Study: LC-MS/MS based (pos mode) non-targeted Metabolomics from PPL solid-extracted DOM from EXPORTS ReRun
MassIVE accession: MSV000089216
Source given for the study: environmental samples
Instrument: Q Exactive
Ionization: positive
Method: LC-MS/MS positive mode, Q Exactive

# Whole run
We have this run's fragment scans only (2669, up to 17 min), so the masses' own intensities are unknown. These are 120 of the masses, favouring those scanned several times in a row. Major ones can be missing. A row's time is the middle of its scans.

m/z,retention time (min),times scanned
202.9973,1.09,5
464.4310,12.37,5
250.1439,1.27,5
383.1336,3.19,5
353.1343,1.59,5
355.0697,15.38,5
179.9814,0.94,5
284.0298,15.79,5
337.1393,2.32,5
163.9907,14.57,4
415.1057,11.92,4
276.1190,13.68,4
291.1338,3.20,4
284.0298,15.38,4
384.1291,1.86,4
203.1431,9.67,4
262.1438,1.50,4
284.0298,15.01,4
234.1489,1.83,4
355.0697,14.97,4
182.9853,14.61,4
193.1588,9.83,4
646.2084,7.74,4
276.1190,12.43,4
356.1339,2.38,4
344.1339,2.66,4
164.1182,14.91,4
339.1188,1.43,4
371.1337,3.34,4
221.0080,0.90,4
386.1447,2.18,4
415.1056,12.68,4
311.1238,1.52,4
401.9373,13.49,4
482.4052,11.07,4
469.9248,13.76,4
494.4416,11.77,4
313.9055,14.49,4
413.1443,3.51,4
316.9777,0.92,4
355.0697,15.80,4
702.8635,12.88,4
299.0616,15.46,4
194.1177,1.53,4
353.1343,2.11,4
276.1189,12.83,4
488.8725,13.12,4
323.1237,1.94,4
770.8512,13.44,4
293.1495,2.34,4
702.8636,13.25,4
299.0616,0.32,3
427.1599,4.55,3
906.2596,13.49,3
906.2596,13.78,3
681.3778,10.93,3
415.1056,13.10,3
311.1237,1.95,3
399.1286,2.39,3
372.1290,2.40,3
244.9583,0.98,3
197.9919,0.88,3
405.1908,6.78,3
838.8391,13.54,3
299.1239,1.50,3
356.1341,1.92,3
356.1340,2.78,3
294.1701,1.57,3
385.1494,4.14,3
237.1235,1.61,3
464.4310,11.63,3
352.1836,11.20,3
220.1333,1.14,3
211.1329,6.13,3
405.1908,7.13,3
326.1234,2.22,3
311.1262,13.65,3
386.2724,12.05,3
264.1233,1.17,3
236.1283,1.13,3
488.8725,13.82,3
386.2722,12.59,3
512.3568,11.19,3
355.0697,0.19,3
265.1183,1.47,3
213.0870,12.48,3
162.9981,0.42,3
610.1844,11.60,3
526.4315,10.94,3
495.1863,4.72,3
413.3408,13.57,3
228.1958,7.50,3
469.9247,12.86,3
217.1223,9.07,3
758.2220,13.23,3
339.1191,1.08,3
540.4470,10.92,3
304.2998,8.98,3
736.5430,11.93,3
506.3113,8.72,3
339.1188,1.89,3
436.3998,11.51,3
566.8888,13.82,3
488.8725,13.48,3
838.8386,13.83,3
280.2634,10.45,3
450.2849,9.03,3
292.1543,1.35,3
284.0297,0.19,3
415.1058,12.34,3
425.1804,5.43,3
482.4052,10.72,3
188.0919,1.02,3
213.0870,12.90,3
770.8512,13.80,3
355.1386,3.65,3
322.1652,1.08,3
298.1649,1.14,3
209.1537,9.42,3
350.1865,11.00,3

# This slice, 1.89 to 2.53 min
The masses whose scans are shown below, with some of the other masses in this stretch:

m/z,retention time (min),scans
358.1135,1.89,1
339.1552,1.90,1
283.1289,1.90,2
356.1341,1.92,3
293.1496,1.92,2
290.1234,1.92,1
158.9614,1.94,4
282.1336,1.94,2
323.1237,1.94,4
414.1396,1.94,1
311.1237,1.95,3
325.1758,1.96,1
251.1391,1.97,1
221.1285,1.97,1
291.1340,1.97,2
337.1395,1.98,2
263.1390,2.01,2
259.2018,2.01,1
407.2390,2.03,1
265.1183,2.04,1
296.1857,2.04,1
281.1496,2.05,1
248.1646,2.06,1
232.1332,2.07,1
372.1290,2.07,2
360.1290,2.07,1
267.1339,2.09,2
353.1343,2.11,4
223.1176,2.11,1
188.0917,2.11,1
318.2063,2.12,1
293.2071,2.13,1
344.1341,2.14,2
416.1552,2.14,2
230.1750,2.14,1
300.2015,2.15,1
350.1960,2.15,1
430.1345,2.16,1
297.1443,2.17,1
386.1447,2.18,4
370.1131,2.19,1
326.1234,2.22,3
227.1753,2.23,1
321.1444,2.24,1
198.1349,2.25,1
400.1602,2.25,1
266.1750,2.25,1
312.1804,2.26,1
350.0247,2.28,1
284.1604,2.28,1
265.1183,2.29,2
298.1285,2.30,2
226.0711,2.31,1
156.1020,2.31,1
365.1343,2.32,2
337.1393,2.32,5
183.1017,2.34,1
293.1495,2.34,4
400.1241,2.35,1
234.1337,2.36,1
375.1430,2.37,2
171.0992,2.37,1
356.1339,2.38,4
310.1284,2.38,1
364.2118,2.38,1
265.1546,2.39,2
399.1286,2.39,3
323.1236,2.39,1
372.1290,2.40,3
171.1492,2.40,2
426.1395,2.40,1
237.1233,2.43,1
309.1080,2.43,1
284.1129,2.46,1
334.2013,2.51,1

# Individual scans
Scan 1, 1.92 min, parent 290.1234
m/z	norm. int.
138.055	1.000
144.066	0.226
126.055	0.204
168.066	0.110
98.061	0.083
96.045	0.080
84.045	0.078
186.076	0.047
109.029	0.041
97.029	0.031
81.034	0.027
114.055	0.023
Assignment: The ion is C12H20NO7+. Confidence 1.00.
Assigned peaks: 186.076 C8H12NO4+ | 168.066 C8H10NO3+ | 144.066 C6H10NO3+ | 138.055 C7H8NO2+ | 126.055 C6H8NO2+ | 109.029 C6H5O2+ | 98.061 C5H8NO+ | 96.045 C5H6NO+ | 84.045 C4H6NO+

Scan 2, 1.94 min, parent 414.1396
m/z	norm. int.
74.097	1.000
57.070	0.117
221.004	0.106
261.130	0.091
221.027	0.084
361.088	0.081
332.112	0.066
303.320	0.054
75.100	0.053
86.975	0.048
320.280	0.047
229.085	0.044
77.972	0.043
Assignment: Small ions: 74.097 C4H12N+, 57.070 C4H9+. No formula scored well. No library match.

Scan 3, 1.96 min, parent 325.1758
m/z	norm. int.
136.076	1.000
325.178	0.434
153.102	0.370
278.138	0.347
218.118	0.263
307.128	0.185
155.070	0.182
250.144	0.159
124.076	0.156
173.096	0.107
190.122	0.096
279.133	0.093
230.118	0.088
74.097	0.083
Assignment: Best ion formula, uncertain: C16H25N2O5+. Confidence 0.60.
Assigned peaks: 325.178 C16H25N2O5+ (precursor) | 278.138 C15H20NO4+ | 250.144 C14H20NO3+ | 230.118 C14H16NO2+ | 218.118 C13H16NO2+ | 190.122 C12H16NO+ | 173.096 C12H13O+ | 155.070 C8H11O3+ | 153.102 C8H13N2O+ | 136.076 C8H10NO+ | 124.076 C7H10NO+ | 74.097 C4H12N+

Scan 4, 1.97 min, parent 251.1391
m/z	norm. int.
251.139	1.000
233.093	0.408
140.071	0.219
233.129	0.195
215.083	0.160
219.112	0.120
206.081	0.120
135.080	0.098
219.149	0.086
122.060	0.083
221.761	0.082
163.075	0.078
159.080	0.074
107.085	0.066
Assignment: The ion is C13H19N2O3+. Confidence 0.99.
Assigned peaks: 251.139 C13H19N2O3+ (precursor) | 233.129 C13H17N2O2+ | 206.081 C11H12NO3+ | 163.075 C10H11O2+ | 159.080 C11H11O+ | 140.071 C7H10NO2+ | 135.080 C9H11O+ | 122.060 C7H8NO+ | 107.085 C8H11+

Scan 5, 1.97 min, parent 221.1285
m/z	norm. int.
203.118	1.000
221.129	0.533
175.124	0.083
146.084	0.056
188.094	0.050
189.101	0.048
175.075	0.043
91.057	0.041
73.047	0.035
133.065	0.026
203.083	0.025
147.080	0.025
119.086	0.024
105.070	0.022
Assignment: Likely formula C12H16N2O2 ([M+H]+, ion C12H17N2O2+). Confidence 0.73.
Assigned peaks: 221.129 C12H17N2O2+ (precursor) | 203.118 C12H15N2O+ | 175.124 C11H15N2+ | 175.075 C11H11O2+

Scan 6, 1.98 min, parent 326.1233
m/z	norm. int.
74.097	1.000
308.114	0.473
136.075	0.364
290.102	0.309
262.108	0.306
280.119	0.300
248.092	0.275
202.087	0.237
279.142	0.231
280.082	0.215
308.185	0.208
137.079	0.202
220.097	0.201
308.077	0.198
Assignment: Tentatively O=C(O)CCCC(NC(Cc1ccc(O)cc1)C(=O)O)C(=O)O (C15H19NO7, [M+H]+). Confidence 0.50.
Candidates for C15H19NO7 [M+H]+, with the chance of each: 50% O=C(O)CCCC(NC(Cc1ccc(O)cc1)C(=O)O)C(=O)O | 12% CC(=O)OC(C)C(NC(Cc1ccc(O)cc1)C(=O)O)C(=O)O | 5% COc1ccc(CC(NC(CCC(=O)O)C(=O)O)C(=O)O)cc1 (in silico) | 33% not listed
Assigned peaks: 308.114 C15H18NO6+ | 290.102 C15H16NO5+ | 280.119 C14H18NO5+ | 280.082 C13H14NO6+ | 262.108 C14H16NO4+ | 248.092 C13H14NO4+ | 220.097 C12H14NO3+ | 202.087 C12H12NO2+ | 136.075 C8H10NO+ | 74.097 C4H12N+

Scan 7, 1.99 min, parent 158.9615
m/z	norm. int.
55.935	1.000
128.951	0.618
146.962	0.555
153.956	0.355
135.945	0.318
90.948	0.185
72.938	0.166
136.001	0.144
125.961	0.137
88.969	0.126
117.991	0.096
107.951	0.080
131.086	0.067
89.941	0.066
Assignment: Likely salt cluster ion. Confidence 0.80.

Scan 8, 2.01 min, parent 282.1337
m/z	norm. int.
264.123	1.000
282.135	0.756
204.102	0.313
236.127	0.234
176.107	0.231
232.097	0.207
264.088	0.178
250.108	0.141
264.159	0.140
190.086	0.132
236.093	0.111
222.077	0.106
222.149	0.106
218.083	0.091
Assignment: Likely formula C14H19NO5 ([M+H]+, ion C14H20NO5+). Confidence 0.91.
Assigned peaks: 282.135 C14H20NO5+ (precursor) | 264.123 C14H18NO4+ | 250.108 C13H16NO4+ | 232.097 C13H14NO3+ | 222.077 C11H12NO4+ | 218.083 C12H12NO3+ | 204.102 C12H14NO2+ | 190.086 C11H12NO2+ | 176.107 C11H14NO+

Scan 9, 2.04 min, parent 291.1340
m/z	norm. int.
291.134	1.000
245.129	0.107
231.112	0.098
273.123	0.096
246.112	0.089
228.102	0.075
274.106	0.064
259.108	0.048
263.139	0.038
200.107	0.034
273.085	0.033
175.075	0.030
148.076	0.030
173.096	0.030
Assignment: The ion is C15H19N2O4+. Confidence 0.98.
Assigned peaks: 291.134 C15H19N2O4+ (precursor) | 263.139 C14H19N2O3+ | 259.108 C14H15N2O3+ | 246.112 C14H16NO3+ | 245.129 C14H17N2O2+ | 228.102 C14H14NO2+ | 200.107 C13H14NO+ | 175.075 C11H11O2+ | 173.096 C12H13O+ | 148.076 C9H10NO+

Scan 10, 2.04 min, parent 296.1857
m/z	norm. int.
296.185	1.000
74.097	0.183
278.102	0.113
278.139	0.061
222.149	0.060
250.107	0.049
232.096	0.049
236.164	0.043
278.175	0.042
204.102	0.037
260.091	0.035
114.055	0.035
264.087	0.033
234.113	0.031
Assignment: The ion is C16H26NO4+. Confidence 0.91.
Assigned peaks: 296.185 C16H26NO4+ (precursor) | 278.175 C16H24NO3+ | 236.164 C14H22NO2+ | 234.113 C13H16NO3+ | 222.149 C13H20NO2+ | 114.055 C5H8NO2+ | 74.097 C4H12N+

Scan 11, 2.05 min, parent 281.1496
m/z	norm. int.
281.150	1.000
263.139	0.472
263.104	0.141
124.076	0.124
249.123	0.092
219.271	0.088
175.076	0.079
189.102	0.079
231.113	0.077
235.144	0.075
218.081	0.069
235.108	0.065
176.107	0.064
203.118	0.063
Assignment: Best ion formula, uncertain: C14H21N2O4+. Confidence 0.82.
Assigned peaks: 281.150 C14H21N2O4+ (precursor) | 263.139 C14H19N2O3+ | 249.123 C13H17N2O3+ | 235.144 C13H19N2O2+ | 235.108 C12H15N2O3+ | 231.113 C13H15N2O2+ | 218.081 C12H12NO3+ | 203.118 C12H15N2O+ | 189.102 C11H13N2O+ | 176.107 C11H14NO+ | 175.076 C11H11O2+ | 124.076 C7H10NO+

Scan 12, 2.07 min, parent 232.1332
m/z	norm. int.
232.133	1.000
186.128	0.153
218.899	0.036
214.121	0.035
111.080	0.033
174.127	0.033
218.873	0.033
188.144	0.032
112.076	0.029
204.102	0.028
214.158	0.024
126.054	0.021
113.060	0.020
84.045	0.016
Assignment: The ion is C14H18NO2+. Confidence 0.98.
Assigned peaks: 232.133 C14H18NO2+ (precursor) | 204.102 C12H14NO2+ | 188.144 C13H18N+ | 186.128 C13H16N+ | 174.127 C12H16N+ | 126.054 C6H8NO2+ | 113.060 C6H9O2+ | 112.076 C6H10NO+ | 111.080 C7H11O+ | 84.045 C4H6NO+

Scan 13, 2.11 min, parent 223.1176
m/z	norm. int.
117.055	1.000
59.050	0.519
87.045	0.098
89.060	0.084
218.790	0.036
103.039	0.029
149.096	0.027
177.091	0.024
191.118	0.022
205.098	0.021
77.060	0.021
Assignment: Likely formula C9H18O6 ([M+H]+, ion C9H19O6+). Confidence 0.96.
Candidates for C9H18O6 [M+H]+, with the chance of each: 22% methyl 2-[2-[2-(2-hydroxyethoxy)ethoxy]ethoxy]acetate, COC(=O)COCCOCCOCCO | 12% 2-[2-(2-hydroxyethoxy)ethoxy]ethyl 2-methoxyacetate, COCC(=O)OCCOCCOCCO | 66% not listed
Assigned peaks: 117.055 C5H9O3+ | 89.060 C4H9O2+ | 87.045 C4H7O2+ | 59.050 C3H7O+

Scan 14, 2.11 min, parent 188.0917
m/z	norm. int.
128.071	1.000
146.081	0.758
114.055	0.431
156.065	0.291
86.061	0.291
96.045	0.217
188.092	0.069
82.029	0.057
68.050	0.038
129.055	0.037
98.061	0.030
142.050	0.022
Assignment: The ion is C8H14NO4+. Confidence 1.00.
Assigned peaks: 188.092 C8H14NO4+ (precursor) | 156.065 C7H10NO3+ | 146.081 C6H12NO3+ | 128.071 C6H10NO2+ | 114.055 C5H8NO2+ | 96.045 C5H6NO+ | 86.061 C4H8NO+ | 82.029 C4H4NO+

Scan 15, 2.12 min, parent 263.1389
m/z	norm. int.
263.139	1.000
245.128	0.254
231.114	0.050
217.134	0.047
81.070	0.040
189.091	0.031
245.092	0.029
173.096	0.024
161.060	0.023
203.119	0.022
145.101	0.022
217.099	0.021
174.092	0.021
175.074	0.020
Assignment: The ion is C14H19N2O3+. Confidence 0.99.
Assigned peaks: 263.139 C14H19N2O3+ (precursor) | 245.128 C14H17N2O2+ | 231.114 C13H15N2O2+ | 217.134 C13H17N2O+ | 203.119 C12H15N2O+ | 189.091 C12H13O2+ | 174.092 C11H12NO+ | 173.096 C12H13O+ | 161.060 C10H9O2+ | 145.101 C11H13+ | 81.070 C6H9+

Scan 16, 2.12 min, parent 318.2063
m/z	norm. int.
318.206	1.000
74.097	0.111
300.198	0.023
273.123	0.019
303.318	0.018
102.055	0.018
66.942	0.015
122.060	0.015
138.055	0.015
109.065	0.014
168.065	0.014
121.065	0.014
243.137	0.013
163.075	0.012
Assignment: The ion is C19H28NO3+. Confidence 0.96.
Assigned peaks: 318.206 C19H28NO3+ (precursor) | 168.065 C8H10NO3+ | 163.075 C10H11O2+ | 138.055 C7H8NO2+ | 122.060 C7H8NO+ | 121.065 C8H9O+ | 109.065 C7H9O+ | 102.055 C4H8NO2+ | 74.097 C4H12N+

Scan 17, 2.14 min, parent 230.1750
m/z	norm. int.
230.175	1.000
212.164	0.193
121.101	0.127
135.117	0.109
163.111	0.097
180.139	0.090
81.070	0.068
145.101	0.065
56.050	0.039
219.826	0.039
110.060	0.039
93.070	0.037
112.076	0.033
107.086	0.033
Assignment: The ion is C12H24NO3+. Confidence 0.99.
Assigned peaks: 230.175 C12H24NO3+ (precursor) | 212.164 C12H22NO2+ | 180.139 C11H18NO+ | 163.111 C11H15O+ | 145.101 C11H13+ | 135.117 C10H15+ | 121.101 C9H13+ | 112.076 C6H10NO+ | 110.060 C6H8NO+ | 107.086 C8H11+ | 93.070 C7H9+ | 81.070 C6H9+ | 56.050 C3H6N+

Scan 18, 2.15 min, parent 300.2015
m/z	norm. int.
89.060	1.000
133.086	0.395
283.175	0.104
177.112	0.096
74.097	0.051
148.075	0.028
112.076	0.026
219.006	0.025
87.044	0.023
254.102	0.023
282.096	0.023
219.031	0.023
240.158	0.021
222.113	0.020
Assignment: Best structure, with high confidence: Hexaethylene glycol, OCCOCCOCCOCCOCCOCCO (C12H26O7, [M+NH4]+). Confidence 0.93. Class: Organooxygen compounds.
Candidates for C12H26O7 [M+NH4]+, with the chance of each: 93% Hexaethylene glycol, OCCOCCOCCOCCOCCOCCO | 7% not listed
Assigned peaks: 283.175 C12H27O7+ | 133.086 C6H13O3+ from *CCOCCOCCO | 89.060 C4H9O2+ from *CCOCCO

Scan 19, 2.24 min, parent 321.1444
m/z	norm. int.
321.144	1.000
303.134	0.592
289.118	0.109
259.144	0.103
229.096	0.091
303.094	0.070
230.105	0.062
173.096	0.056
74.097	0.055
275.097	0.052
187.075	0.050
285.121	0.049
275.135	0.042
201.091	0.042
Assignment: The ion is C16H21N2O5+. Confidence 0.99.
Assigned peaks: 321.144 C16H21N2O5+ (precursor) | 303.134 C16H19N2O4+ | 289.118 C15H17N2O4+ | 259.144 C15H19N2O2+ | 230.105 C13H14N2O2+• | 229.096 C10H15NO5+• | 201.091 C13H13O2+ | 187.075 C12H11O2+ | 173.096 C12H13O+ | 74.097 C4H12N+

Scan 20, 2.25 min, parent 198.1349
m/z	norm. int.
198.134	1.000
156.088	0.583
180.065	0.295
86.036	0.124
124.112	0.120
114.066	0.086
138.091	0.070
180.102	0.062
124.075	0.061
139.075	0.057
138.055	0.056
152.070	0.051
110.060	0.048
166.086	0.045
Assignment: Likely formula C8H15N5O ([M+H]+, ion C8H16N5O+). Confidence 0.99. Class: Triazines.
Candidates for C8H15N5O [M+H]+, with the chance of each: 38% Atrazine-2-hydroxy, CCNc1nc(O)nc(NC(C)C)n1 | 62% not listed
Assigned peaks: 198.134 C8H16N5O+ (precursor) | 180.102 C8H12N4O+• | 156.088 C5H10N5O+ | 114.066 C4H8N3O+ | 110.060 C6H8NO+

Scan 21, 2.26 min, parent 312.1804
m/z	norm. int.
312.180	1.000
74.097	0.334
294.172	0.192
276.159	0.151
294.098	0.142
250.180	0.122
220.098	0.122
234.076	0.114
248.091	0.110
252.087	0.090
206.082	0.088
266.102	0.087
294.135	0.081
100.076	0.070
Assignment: Likely formula C16H25NO5 ([M+H]+, ion C16H26NO5+).

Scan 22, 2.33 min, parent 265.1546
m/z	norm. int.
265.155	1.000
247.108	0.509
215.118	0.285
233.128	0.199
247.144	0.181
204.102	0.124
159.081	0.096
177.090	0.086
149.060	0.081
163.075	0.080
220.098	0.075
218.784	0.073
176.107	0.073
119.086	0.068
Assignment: The ion is C14H21N2O3+. A better scan would help confirm this. Confidence 0.96.
Assigned peaks: 265.155 C14H21N2O3+ (precursor) | 233.128 C13H17N2O2+ | 220.098 C12H14NO3+ | 215.118 C13H15N2O+ | 204.102 C12H14NO2+ | 176.107 C11H14NO+ | 163.075 C10H11O2+ | 159.081 C11H11O+ | 149.060 C9H9O2+ | 119.086 C9H11+

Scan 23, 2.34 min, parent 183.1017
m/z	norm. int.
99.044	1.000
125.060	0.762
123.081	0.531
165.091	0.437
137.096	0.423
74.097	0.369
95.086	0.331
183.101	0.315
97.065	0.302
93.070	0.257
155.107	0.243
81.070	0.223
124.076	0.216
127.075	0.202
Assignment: Likely formula C10H14O3 ([M+H]+, ion C10H15O3+). Confidence 0.81.
Assigned peaks: 183.101 C10H15O3+ (precursor) | 165.091 C10H13O2+ | 155.107 C9H15O2+ | 137.096 C9H13O+ | 127.075 C7H11O2+ | 125.060 C7H9O2+ | 123.081 C8H11O+ | 99.044 C5H7O2+ | 97.065 C6H9O+ | 95.086 C7H11+ | 93.070 C7H9+ | 81.070 C6H9+

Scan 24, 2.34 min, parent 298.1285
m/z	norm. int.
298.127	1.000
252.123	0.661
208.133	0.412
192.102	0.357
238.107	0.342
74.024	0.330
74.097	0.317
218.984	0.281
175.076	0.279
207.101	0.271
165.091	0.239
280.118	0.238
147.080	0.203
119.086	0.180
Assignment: Mass differences fit H2O to 280.118, CH2O2 to 252.123, C2H4O2 to 238.107. Small ions: 147.080 C10H11O+, 119.086 C9H11+, 74.097 C4H12N+, 74.024 C2H4NO2+. No formula scored well. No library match.

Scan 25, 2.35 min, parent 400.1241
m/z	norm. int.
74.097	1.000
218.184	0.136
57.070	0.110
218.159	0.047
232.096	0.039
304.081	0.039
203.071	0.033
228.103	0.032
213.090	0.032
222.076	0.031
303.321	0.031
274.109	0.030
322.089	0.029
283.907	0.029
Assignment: Small ions: 74.097 C4H12N+, 57.070 C4H9+. No formula scored well. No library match.

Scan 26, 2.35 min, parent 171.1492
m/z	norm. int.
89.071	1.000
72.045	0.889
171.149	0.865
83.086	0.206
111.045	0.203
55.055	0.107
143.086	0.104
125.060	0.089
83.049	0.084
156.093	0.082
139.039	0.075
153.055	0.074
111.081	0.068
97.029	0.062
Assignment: Tentatively 3-Cyclohexyl-1,1-dimethylurea, CN(C)C(=O)NC1CCCCC1 (C9H18N2O, [M+H]+). Confidence 0.50.
Candidates for C9H18N2O [M+H]+, with the chance of each: 50% 3-Cyclohexyl-1,1-dimethylurea, CN(C)C(=O)NC1CCCCC1 | 50% not listed
Assigned peaks: 171.149 C9H19N2O+ (precursor) | 111.081 C7H11O+ | 89.071 C3H9N2O+ | 83.086 C6H11+ | 83.049 C5H7O+ | 72.045 C3H6NO+ | 55.055 C4H7+

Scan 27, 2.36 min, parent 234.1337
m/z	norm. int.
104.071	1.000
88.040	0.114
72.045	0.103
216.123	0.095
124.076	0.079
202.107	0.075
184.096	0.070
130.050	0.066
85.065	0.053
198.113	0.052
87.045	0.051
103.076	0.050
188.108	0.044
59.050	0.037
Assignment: Tentatively Methyl pantothenate, COC(=O)CCNC(=O)C(O)C(C)(C)CO (C10H19NO5, [M+H]+). Confidence 0.63. Class: Carboxylic acids and derivatives.
Candidates for C10H19NO5 [M+H]+, with the chance of each: 63% Methyl pantothenate, COC(=O)CCNC(=O)C(O)C(C)(C)CO | 37% not listed
Assigned peaks: 216.123 C10H18NO4+ | 202.107 C9H16NO4+ | 198.113 C10H16NO3+ | 184.096 C9H14NO3+ | 130.050 C5H8NO3+ | 124.076 C7H10NO+ | 104.071 C4H10NO2+ | 103.076 C5H11O2+ | 88.040 C3H6NO2+ | 87.045 C4H7O2+ | 85.065 C5H9O+ | 72.045 C3H6NO+

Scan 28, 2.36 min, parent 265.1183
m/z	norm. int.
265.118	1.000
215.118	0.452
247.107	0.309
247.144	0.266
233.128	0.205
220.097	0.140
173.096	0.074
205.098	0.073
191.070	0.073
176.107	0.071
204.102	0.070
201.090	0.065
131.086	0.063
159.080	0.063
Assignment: The ion is C13H17N2O4+. Confidence 0.98.
Assigned peaks: 265.118 C13H17N2O4+ (precursor) | 220.097 C12H14NO3+ | 205.098 C11H13N2O2+ | 204.102 C12H14NO2+ | 191.070 C11H11O3+ | 176.107 C11H14NO+ | 173.096 C12H13O+ | 159.080 C11H11O+ | 131.086 C10H11+

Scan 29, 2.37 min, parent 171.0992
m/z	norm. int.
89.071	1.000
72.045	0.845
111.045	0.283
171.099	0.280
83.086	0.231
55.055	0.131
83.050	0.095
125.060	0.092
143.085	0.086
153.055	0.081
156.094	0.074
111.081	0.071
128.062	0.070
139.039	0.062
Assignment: Small ions: 125.060 C7H9O2+, 111.045 C6H7O2+. No formula scored well. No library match.

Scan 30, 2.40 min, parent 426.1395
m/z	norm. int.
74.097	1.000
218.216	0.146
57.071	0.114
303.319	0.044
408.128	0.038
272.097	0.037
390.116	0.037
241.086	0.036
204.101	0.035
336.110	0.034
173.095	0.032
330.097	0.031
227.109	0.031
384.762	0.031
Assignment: The ion is C19H24NO10+. This ion alone may not settle the call. Confidence 0.92.
Assigned peaks: 74.097 C4H12N+ | 57.071 C4H9+

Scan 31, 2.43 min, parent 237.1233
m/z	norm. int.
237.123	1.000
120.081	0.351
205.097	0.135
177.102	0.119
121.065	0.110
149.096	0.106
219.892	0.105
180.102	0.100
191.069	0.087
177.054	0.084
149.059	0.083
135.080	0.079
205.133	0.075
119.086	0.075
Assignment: Likely formula C12H16N2O3 ([M+H]+, ion C12H17N2O3+). Confidence 0.85.
Candidates for C12H16N2O3 [M+H]+, with the chance of each: 44% Cyclobarbital, CCC1(C2=CCCCC2)C(=O)NC(=O)NC1=O | 16% Hexobarbital, CN1C(=O)NC(=O)C(C)(C2=CCCCC2)C1=O | 4% methyl (2S)-2-[(2-aminoacetyl)amino]-3-phenylpropanoate, COC(=O)C(Cc1ccccc1)NC(=O)CN | 3% Ala-phe, CC(N)C(=O)NC(Cc1ccccc1)C(=O)O | 33% not listed
Assigned peaks: 237.123 C12H17N2O3+ (precursor) | 205.097 C11H13N2O2+ | 180.102 C10H14NO2+ | 177.102 C10H13N2O+ | 177.054 C10H9O3+ | 149.096 C10H13O+ | 149.059 C9H9O2+ | 135.080 C9H11O+ | 121.065 C8H9O+ | 120.081 C8H10N+ | 119.086 C9H11+

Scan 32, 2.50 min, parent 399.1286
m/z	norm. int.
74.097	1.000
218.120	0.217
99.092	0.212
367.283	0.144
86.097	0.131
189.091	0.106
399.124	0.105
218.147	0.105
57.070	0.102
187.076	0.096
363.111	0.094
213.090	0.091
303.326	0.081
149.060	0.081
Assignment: Best formula C20H19FN4O2S as [M+H]+; not identified further.
Assigned peaks: 189.091 C12H13O2+ | 187.076 C12H11O2+ | 149.060 C9H9O2+ | 99.092 C5H11N2+ | 86.097 C5H12N+ | 74.097 C4H12N+ | 57.070 C4H9+

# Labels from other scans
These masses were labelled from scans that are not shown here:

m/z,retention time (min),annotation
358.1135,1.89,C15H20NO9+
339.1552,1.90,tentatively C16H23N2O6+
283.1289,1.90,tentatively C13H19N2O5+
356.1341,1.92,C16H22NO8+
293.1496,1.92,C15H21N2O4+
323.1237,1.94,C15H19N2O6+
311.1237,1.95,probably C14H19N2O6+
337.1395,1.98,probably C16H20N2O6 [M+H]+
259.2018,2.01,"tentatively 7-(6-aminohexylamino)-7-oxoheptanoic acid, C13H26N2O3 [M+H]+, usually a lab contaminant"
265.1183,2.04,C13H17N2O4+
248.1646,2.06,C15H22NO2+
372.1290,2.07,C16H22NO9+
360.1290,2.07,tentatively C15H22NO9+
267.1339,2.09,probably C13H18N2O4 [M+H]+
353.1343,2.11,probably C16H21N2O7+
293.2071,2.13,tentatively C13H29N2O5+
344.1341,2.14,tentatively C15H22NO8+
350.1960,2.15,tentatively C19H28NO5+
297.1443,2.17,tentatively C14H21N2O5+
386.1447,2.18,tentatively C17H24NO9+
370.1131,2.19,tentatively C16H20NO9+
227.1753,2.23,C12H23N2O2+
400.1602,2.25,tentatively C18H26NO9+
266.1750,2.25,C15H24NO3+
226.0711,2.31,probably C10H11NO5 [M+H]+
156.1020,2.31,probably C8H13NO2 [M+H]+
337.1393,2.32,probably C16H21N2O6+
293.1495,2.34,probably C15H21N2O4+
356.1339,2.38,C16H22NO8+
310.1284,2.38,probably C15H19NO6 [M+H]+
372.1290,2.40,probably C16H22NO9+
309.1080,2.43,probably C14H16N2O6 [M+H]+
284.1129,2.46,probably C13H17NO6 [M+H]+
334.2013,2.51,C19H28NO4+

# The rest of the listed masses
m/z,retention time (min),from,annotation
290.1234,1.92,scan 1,C12H20NO7+
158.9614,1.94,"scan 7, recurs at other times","probably a salt cluster ion (perhaps background, or a peak's tail)"
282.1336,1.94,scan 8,probably C14H19NO5 [M+H]+
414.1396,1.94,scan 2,unknown
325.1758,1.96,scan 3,tentatively C16H25N2O5+
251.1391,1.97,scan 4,C13H19N2O3+
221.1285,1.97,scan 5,probably C12H16N2O2 [M+H]+
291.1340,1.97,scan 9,C15H19N2O4+
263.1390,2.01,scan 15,C14H19N2O3+
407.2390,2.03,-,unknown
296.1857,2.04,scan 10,C16H26NO4+
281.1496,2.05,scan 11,tentatively C14H21N2O4+
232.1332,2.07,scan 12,C14H18NO2+
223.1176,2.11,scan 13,probably C9H18O6 [M+H]+
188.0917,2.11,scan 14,C8H14NO4+
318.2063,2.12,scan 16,C19H28NO3+
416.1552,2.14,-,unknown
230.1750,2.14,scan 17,C12H24NO3+
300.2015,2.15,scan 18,"Hexaethylene glycol, C12H26O7 [M+NH4]+, usually a lab contaminant"
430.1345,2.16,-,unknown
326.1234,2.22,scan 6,"tentatively O=C(O)CCCC(NC(Cc1ccc(O)cc1)C(=O)O)C(=O)O, C15H19NO7 [M+H]+"
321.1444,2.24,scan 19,C16H21N2O5+
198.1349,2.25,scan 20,probably C8H15N5O [M+H]+
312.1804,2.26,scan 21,probably C16H25NO5 [M+H]+
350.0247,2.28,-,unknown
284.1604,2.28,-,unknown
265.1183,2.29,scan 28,C13H17N2O4+
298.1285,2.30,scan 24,unknown
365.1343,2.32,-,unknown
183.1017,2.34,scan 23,probably C10H14O3 [M+H]+
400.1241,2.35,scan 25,unknown
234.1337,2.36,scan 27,"tentatively Methyl pantothenate, C10H19NO5 [M+H]+"
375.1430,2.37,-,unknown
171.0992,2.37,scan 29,unknown
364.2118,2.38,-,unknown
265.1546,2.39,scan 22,probably C14H21N2O3+
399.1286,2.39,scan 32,probably C20H19FN4O2S [M+H]+
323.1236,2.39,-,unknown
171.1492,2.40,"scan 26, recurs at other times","tentatively 3-Cyclohexyl-1,1-dimethylurea, C9H18N2O [M+H]+ (perhaps background, or a peak's tail)"
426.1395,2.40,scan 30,probably C19H24NO10+
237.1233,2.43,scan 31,probably C12H16N2O3 [M+H]+